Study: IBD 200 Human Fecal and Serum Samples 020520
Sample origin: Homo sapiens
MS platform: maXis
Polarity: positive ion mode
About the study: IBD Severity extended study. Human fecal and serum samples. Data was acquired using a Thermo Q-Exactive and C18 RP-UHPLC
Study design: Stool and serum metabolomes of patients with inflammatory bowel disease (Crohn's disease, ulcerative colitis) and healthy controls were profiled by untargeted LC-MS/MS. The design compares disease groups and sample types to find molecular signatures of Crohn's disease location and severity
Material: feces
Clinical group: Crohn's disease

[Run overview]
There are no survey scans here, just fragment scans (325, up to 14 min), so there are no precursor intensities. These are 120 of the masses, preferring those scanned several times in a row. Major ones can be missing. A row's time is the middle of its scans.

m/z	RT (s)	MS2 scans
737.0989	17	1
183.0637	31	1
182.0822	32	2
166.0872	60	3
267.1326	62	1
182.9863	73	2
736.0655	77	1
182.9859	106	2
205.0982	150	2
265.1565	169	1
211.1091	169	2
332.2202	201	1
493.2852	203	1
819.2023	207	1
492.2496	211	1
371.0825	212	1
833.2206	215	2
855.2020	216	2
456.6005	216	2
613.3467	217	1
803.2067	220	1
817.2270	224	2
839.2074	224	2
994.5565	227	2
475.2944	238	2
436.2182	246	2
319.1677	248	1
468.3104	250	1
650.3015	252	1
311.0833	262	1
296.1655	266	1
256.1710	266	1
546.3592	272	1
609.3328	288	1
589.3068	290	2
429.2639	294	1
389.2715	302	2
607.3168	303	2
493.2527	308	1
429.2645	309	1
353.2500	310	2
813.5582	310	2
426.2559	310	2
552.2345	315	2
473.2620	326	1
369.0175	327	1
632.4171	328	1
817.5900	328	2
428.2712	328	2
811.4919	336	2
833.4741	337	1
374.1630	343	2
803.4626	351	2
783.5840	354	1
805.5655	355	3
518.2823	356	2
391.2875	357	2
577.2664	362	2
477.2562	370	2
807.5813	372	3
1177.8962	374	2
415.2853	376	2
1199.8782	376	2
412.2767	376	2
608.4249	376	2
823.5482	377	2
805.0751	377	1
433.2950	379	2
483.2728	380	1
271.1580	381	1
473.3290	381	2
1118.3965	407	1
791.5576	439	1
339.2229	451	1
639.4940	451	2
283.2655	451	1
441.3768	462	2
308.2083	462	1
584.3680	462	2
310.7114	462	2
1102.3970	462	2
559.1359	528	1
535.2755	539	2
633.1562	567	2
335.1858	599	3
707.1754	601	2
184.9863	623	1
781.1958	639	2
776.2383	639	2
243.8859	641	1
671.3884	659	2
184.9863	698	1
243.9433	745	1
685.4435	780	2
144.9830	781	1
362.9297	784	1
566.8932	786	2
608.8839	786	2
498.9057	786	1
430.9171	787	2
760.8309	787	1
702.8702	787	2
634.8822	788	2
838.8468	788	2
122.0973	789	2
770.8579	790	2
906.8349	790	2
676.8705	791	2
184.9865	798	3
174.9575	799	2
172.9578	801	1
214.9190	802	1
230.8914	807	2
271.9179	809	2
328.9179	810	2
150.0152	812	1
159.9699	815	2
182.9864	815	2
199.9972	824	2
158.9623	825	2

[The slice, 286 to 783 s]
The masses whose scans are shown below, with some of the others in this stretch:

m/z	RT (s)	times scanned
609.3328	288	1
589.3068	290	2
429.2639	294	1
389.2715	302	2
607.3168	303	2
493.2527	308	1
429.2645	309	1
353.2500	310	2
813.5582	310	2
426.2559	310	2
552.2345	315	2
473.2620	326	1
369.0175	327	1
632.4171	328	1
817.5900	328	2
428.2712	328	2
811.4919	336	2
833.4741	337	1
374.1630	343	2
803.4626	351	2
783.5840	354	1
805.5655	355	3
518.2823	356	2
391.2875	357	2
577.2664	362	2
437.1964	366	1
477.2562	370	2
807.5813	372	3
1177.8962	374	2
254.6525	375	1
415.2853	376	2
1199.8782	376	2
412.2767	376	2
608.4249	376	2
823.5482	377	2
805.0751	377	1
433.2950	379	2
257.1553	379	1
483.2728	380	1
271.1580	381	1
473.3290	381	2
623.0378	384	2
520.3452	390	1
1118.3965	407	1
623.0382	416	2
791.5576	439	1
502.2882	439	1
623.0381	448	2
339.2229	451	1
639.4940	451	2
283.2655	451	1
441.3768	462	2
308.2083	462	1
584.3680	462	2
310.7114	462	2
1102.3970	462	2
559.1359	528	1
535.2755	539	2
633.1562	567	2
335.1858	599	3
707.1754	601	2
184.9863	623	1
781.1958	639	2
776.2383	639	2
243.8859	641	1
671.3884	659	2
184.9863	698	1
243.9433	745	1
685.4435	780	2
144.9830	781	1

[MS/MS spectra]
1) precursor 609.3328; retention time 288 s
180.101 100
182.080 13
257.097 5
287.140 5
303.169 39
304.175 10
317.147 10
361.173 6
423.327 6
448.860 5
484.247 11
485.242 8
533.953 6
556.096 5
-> Ion C33H45N4O7+, likely [M+H]+ of C33H44N4O7; structure open. Likely class: Tetrapyrroles and derivatives.
Fragment ions: 303.169 C17H23N2O3+ | 257.097 C19H13O+ | 182.080 C9H12NO3+ | 180.101 C10H14NO2+

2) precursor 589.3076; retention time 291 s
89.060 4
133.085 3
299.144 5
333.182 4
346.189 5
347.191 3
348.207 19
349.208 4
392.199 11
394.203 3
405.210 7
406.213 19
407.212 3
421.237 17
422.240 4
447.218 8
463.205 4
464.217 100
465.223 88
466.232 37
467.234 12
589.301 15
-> Ion C33H41N4O6+, likely [M+H]+ of C33H40N4O6; structure open. Likely class: Tetrapyrroles and derivatives.
Structure candidates for C33H40N4O6 [M+H]+, most likely first: CC=C1C(=CC2=NC(=Cc3[nH]c(CC4NC(=O)C(CC)=C4C)c(C)c3CCC(=O)O)C(CCC(=O)O)=C2C)NC(=O)C1C (in silico), p=0.13 | other, p=0.87
Fragment ions: 589.301 C33H41N4O6+ precursor | 465.223 C28H33O6+ (loss of C5H8N4) | 463.205 C30H27N2O3+ | 405.210 C20H29N4O5+ (loss of C13H12O) | 348.207 C22H26N3O+ | 346.189 C22H24N3O+ | 299.144 C22H19O+

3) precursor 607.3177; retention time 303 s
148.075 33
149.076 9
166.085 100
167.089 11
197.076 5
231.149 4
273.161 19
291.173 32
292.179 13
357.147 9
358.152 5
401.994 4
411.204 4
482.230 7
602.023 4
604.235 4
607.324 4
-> Ion C33H43N4O7+, likely [M+H]+ of C33H42N4O7; structure open. Likely class: Tetrapyrroles and derivatives.
Fragment ions: 358.152 C22H20N3O2+ | 291.173 C21H23O+ | 231.149 C14H19N2O+ | 197.076 C5H13N2O6+ | 166.085 C9H12NO2+ | 148.075 C9H10NO+

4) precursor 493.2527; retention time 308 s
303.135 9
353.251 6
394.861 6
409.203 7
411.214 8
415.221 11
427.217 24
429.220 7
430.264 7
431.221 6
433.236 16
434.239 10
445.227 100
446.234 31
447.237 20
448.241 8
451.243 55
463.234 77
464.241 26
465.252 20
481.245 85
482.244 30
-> Losses from the precursor: CO to 465.252, CH2O to 463.234.

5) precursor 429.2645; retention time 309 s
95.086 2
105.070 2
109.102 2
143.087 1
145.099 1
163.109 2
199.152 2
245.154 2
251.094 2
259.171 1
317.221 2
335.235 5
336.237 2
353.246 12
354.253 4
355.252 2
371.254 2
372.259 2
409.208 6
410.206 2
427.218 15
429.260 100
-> The ion is C24H38NaO5+. Likely class: Steroids and steroid derivatives.
Fragment ions: 429.260 C24H38NaO5+ precursor | 259.171 C17H23O2+ (loss of C7H15NaO3) | 245.154 C16H21O2+ (loss of C8H17NaO3) | 163.109 C9H16NaO+ | 143.087 C11H11+ | 109.102 C8H13+ | 105.070 C8H9+ | 95.086 C7H11+

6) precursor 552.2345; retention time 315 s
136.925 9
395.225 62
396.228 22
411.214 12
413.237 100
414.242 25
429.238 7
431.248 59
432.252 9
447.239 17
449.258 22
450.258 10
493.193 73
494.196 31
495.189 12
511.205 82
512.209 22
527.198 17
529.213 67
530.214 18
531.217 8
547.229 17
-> Losses from the precursor: C2H8NO4P to 411.214.

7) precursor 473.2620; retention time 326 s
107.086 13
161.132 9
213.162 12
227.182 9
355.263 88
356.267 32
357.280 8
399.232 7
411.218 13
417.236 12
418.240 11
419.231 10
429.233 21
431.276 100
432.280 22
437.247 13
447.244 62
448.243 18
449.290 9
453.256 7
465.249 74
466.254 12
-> Ion formula probably C24H41O7S+. This scan alone may not settle the call.

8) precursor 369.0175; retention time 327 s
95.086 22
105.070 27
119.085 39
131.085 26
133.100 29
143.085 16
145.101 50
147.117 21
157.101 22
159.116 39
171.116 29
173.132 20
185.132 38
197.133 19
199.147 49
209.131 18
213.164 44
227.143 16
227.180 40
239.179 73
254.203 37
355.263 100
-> Low-mass fragments fit 147.117 C11H15+, 95.086 C7H11+.

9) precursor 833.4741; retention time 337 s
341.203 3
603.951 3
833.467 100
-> The ion is C43H70NaO14+. Another ion of the same compound would help confirm this.

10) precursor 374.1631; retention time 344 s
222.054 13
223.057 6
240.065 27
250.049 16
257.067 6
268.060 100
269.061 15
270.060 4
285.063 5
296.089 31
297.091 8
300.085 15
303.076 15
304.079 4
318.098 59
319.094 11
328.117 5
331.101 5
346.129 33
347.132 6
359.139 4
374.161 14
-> Ion formula probably C20H24NO6+.
Fragment ions: 374.161 C20H24NO6+ precursor | 346.129 C18H20NO6+ (loss of C2H4) | 328.117 C18H18NO5+ (loss of C2H6O) | 318.098 C16H16NO6+ (loss of C4H8) | 300.085 C16H14NO5+ (loss of C4H10O) | 296.089 C17H14NO4+ | 240.065 C14H10NO3+ (loss of C6H14O3)

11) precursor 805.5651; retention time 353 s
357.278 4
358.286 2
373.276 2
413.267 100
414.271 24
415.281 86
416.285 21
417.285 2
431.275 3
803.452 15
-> [M+Na]+ of C48H78O8; a weak lead is CC(CCC(=O)O)C1CCC2C3C(O)CC4CC(OC(=O)CCC(C)C5CCC6C7C(O)CC8CC(O)CCC8(C)C7CC(O)C56C)CCC4(C)C3CCC12C or something close to it. Another ion of the same compound would help confirm this.

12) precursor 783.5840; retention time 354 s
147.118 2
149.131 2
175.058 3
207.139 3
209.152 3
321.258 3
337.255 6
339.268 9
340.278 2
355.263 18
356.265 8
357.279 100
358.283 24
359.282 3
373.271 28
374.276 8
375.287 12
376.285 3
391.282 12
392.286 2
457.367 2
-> Comes out with scan 11, and together they fit one molecule, C48H78O8, as [M+Na]+ there and [M+H]+ here. [M+H]+ of C48H78O8; a weak lead is CC(CCC(=O)O)C1CCC2C3C(O)CC4CC(OC(=O)CCC(C)C5CCC6C7C(O)CC8CC(O)CCC8(C)C7CC(O)C56C)CCC4(C)C3CCC12C or something close to it.
Structure candidates for C48H78O8 [M+H]+, most likely first: CC(CCC(=O)O)C1CCC2C3C(O)CC4CC(OC(=O)CCC(C)C5CCC6C7C(O)CC8CC(O)CCC8(C)C7CC(O)C56C)CCC4(C)C3CCC12C, p=0.38 | CC(CCC(=O)OC1CCC2(C)C(C1)CC(O)C1C2CC(O)C2(C)C(C(C)CCC(=O)O)CCC12)C1CCC2C3CCC4CC(O)CCC4(C)C3CC(O)C12C, p=0.10 | CC(CCC(=O)OC1CCC2(C)C(C1)CC(O)C1C2CC(O)C2(C)C(C(C)CCC(=O)O)CCC12)C1CCC2C3C(O)CC4CC(O)CCC4(C)C3CCC12C, p=0.07 | other, p=0.45
Fragment ions: 391.282 C24H39O4+ | 375.287 C24H39O3+ | 373.271 C24H37O3+ | 357.279 C24H37O2+ | 355.263 C24H35O2+ | 339.268 C24H35O+

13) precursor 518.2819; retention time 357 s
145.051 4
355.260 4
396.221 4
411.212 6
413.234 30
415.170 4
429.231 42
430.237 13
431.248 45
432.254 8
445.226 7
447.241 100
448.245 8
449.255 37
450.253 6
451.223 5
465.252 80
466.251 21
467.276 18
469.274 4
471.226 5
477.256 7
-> Formula candidates: C25H46NO6P2+, score 0.12.

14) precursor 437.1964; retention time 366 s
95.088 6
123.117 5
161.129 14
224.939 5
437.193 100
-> [M+Na]+ of C24H30O6; best candidate, uncertain: Eplerenone, COC(=O)C1CC2=CC(=O)CCC2(C)C23OC2CC2(C)C(CCC24CCC(=O)O4)C13. This scan alone may not settle the call.
Structure candidates for C24H30O6 [M+Na]+, most likely first: Eplerenone, COC(=O)C1CC2=CC(=O)CCC2(C)C23OC2CC2(C)C(CCC24CCC(=O)O4)C13, p=0.63 | other, p=0.37
Fragment ions: 437.193 C24H30NaO6+ precursor | 123.117 C9H15+

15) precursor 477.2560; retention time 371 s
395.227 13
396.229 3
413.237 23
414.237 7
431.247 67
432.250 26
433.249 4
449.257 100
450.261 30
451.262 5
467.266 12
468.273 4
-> Losses from the precursor: CO to 449.257, CH2O2 to 431.247, CH2O2 + H2O to 413.237.

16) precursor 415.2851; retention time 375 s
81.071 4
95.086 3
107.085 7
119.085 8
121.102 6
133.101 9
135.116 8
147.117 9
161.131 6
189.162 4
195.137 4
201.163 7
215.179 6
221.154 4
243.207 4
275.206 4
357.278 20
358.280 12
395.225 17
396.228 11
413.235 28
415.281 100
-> The ion is C24H40NaO4+. Likely class: Steroids and steroid derivatives.
Fragment ions: 415.281 C24H40NaO4+ precursor | 221.154 C14H21O2+ (loss of C10H19NaO2) | 215.179 C16H23+ | 201.163 C15H21+ | 147.117 C11H15+ | 133.101 C10H13+ | 121.102 C9H13+ | 119.085 C9H11+ | 107.085 C8H11+ | 95.086 C7H11+ | 81.071 C6H9+

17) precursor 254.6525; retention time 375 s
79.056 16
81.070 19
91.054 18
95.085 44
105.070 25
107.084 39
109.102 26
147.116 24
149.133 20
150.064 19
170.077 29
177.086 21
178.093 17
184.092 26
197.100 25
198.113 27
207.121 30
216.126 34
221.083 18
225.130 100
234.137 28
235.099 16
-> Unknown.

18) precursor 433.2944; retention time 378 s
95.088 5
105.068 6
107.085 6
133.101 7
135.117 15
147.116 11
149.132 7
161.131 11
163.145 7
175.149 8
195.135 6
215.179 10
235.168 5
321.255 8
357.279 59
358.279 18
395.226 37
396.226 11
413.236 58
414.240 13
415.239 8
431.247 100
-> Ion formula probably C24H42NaO5+. Another ion of the same compound would help confirm this. Much of the strong signal is not assigned to this ion.

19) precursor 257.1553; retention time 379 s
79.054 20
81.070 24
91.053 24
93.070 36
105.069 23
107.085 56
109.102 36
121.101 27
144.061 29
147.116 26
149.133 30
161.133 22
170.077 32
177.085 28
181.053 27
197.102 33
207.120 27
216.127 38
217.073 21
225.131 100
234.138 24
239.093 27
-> Low-mass fragments fit 149.133 C11H17+, 121.101 C9H13+, 109.102 C8H13+, 93.070 C7H9+.

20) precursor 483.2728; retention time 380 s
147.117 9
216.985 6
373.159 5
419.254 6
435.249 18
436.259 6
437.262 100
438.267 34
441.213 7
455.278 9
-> Losses from the precursor: CH2O2 to 437.262. Low-mass fragments fit 147.117 C11H15+. Formula candidates: C24H39N2O8+, score 0.10.

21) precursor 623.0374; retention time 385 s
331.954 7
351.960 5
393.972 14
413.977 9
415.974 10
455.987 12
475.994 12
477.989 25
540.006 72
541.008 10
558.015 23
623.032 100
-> Reads as inorganic or metal-containing ion. This scan alone may not settle the call.

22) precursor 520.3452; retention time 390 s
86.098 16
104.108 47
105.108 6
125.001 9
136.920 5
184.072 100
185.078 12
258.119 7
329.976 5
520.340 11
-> Ion C26H51NO7P+, likely [M+H]+ of C26H50NO7P; structure open. Likely class: Glycerophospholipids.
Fragment ions: 520.340 C26H51NO7P+ precursor | 184.072 C5H15NO4P+ | 125.001 C2H6O4P+ | 104.108 C5H14NO+

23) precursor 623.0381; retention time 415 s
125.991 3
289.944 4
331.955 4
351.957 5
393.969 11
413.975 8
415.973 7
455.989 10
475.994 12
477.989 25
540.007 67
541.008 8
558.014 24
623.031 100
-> Reads as inorganic or metal-containing ion. This scan alone may not settle the call.

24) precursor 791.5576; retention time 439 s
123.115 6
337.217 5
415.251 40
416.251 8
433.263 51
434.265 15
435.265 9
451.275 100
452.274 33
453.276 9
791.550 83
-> Ion formula probably C48H80KO6+. Another ion of the same compound would help confirm this. Much of the strong signal is not assigned to this ion.

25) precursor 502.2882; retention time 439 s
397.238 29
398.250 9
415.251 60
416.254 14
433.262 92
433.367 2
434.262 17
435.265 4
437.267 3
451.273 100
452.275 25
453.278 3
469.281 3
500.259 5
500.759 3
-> Formula candidates: C25H44NO7S+, score 0.16.

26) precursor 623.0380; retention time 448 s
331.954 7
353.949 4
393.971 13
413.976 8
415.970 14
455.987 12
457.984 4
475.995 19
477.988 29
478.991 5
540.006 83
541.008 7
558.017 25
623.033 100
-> Reads as inorganic or metal-containing ion. This scan alone may not settle the call.

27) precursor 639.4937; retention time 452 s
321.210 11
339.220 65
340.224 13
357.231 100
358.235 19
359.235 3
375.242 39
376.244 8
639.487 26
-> Ion formula probably C36H67N2O7+. The call may need more than this one scan.

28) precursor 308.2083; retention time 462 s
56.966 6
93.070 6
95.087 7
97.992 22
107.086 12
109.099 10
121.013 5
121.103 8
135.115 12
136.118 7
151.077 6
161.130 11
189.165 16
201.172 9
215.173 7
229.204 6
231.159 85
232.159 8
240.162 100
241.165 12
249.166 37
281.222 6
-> Low-mass fragments fit 107.086 C8H11+, 95.087 C7H11+, 93.070 C7H9+.

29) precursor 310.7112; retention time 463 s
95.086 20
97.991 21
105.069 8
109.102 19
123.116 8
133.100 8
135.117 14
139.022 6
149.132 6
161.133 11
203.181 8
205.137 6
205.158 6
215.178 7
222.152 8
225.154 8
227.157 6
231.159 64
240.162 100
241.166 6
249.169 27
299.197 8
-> Low-mass fragments fit 109.102 C8H13+, 95.086 C7H11+.

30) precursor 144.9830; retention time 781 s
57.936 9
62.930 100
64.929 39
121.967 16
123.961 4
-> Reads as inorganic or metal-containing ion.

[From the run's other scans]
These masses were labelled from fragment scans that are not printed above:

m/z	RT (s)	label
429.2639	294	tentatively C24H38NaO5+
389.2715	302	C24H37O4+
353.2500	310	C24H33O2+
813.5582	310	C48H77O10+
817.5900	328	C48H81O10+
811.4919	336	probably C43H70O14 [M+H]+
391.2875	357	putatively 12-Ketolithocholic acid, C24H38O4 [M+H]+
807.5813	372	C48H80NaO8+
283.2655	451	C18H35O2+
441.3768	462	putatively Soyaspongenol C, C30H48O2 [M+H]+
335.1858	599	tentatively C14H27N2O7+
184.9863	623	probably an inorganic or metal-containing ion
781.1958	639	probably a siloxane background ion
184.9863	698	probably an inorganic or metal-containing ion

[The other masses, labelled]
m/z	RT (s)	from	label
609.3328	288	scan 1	probably C33H44N4O7 [M+H]+
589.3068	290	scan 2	probably C33H40N4O6 [M+H]+
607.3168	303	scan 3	probably C33H42N4O7 [M+H]+
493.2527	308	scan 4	unassigned
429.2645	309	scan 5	C24H38NaO5+
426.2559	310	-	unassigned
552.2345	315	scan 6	unassigned
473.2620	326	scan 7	tentatively C24H41O7S+
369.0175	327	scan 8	unassigned
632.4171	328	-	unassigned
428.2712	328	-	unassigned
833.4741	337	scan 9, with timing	probably [M+Na]+ of the molecule that gives 811.4919 (C43H70O14)
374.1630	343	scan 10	tentatively C20H24NO6+
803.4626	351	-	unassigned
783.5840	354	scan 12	tentatively CC(CCC(=O)O)C1CCC2C3C(O)CC4CC(OC(=O)CCC(C)C5CCC6C7C(O)CC8CC(O)CCC8(C)C7CC(O)C56C)CCC4(C)C3CCC12C or an isomer, C48H78O8 [M+H]+
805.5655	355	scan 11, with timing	probably [M+Na]+ of the molecule that gives 783.5840 (C48H78O8)
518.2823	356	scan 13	unassigned
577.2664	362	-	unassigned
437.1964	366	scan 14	tentatively Eplerenone, C24H30O6 [M+Na]+
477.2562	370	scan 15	unassigned
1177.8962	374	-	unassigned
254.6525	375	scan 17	unassigned
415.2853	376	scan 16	C24H40NaO4+
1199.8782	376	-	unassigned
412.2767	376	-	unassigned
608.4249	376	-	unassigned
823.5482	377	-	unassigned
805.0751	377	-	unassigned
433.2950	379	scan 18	tentatively C24H42NaO5+ (the spectrum may be mixed)
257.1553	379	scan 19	unassigned
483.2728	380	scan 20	unassigned
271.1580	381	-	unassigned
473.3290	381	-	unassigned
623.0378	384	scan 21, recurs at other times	probably an inorganic or metal-containing ion (perhaps background, or a peak's tail)
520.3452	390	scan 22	probably C26H50NO7P [M+H]+
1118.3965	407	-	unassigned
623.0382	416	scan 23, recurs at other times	probably an inorganic or metal-containing ion (perhaps background, or a peak's tail)
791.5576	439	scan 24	tentatively C48H80KO6+ (the spectrum may be mixed)
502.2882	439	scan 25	unassigned
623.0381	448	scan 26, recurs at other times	probably an inorganic or metal-containing ion (perhaps background, or a peak's tail)
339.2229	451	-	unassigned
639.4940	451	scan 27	tentatively C36H67N2O7+
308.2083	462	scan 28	unassigned
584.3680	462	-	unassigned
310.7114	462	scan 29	unassigned
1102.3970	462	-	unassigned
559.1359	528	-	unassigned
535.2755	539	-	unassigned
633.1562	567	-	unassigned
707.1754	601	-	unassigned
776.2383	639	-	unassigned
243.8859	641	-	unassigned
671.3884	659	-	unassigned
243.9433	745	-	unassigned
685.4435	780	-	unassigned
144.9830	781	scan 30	probably an inorganic or metal-containing ion

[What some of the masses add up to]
- At 336 s, 2 masses probably come from one molecule, C43H70O14: 811.4919 [M+H]+ and 833.4741 [M+Na]+.
- At 354 s, 2 masses probably come from one molecule, tentatively CC(CCC(=O)O)C1CCC2C3C(O)CC4CC(OC(=O)CCC(C)C5CCC6C7C(O)CC8CC(O)CCC8(C)C7CC(O)C56C)CCC4(C)C3CCC12C or an isomer (C48H78O8): 783.5840 [M+H]+ and 805.5655 [M+Na]+.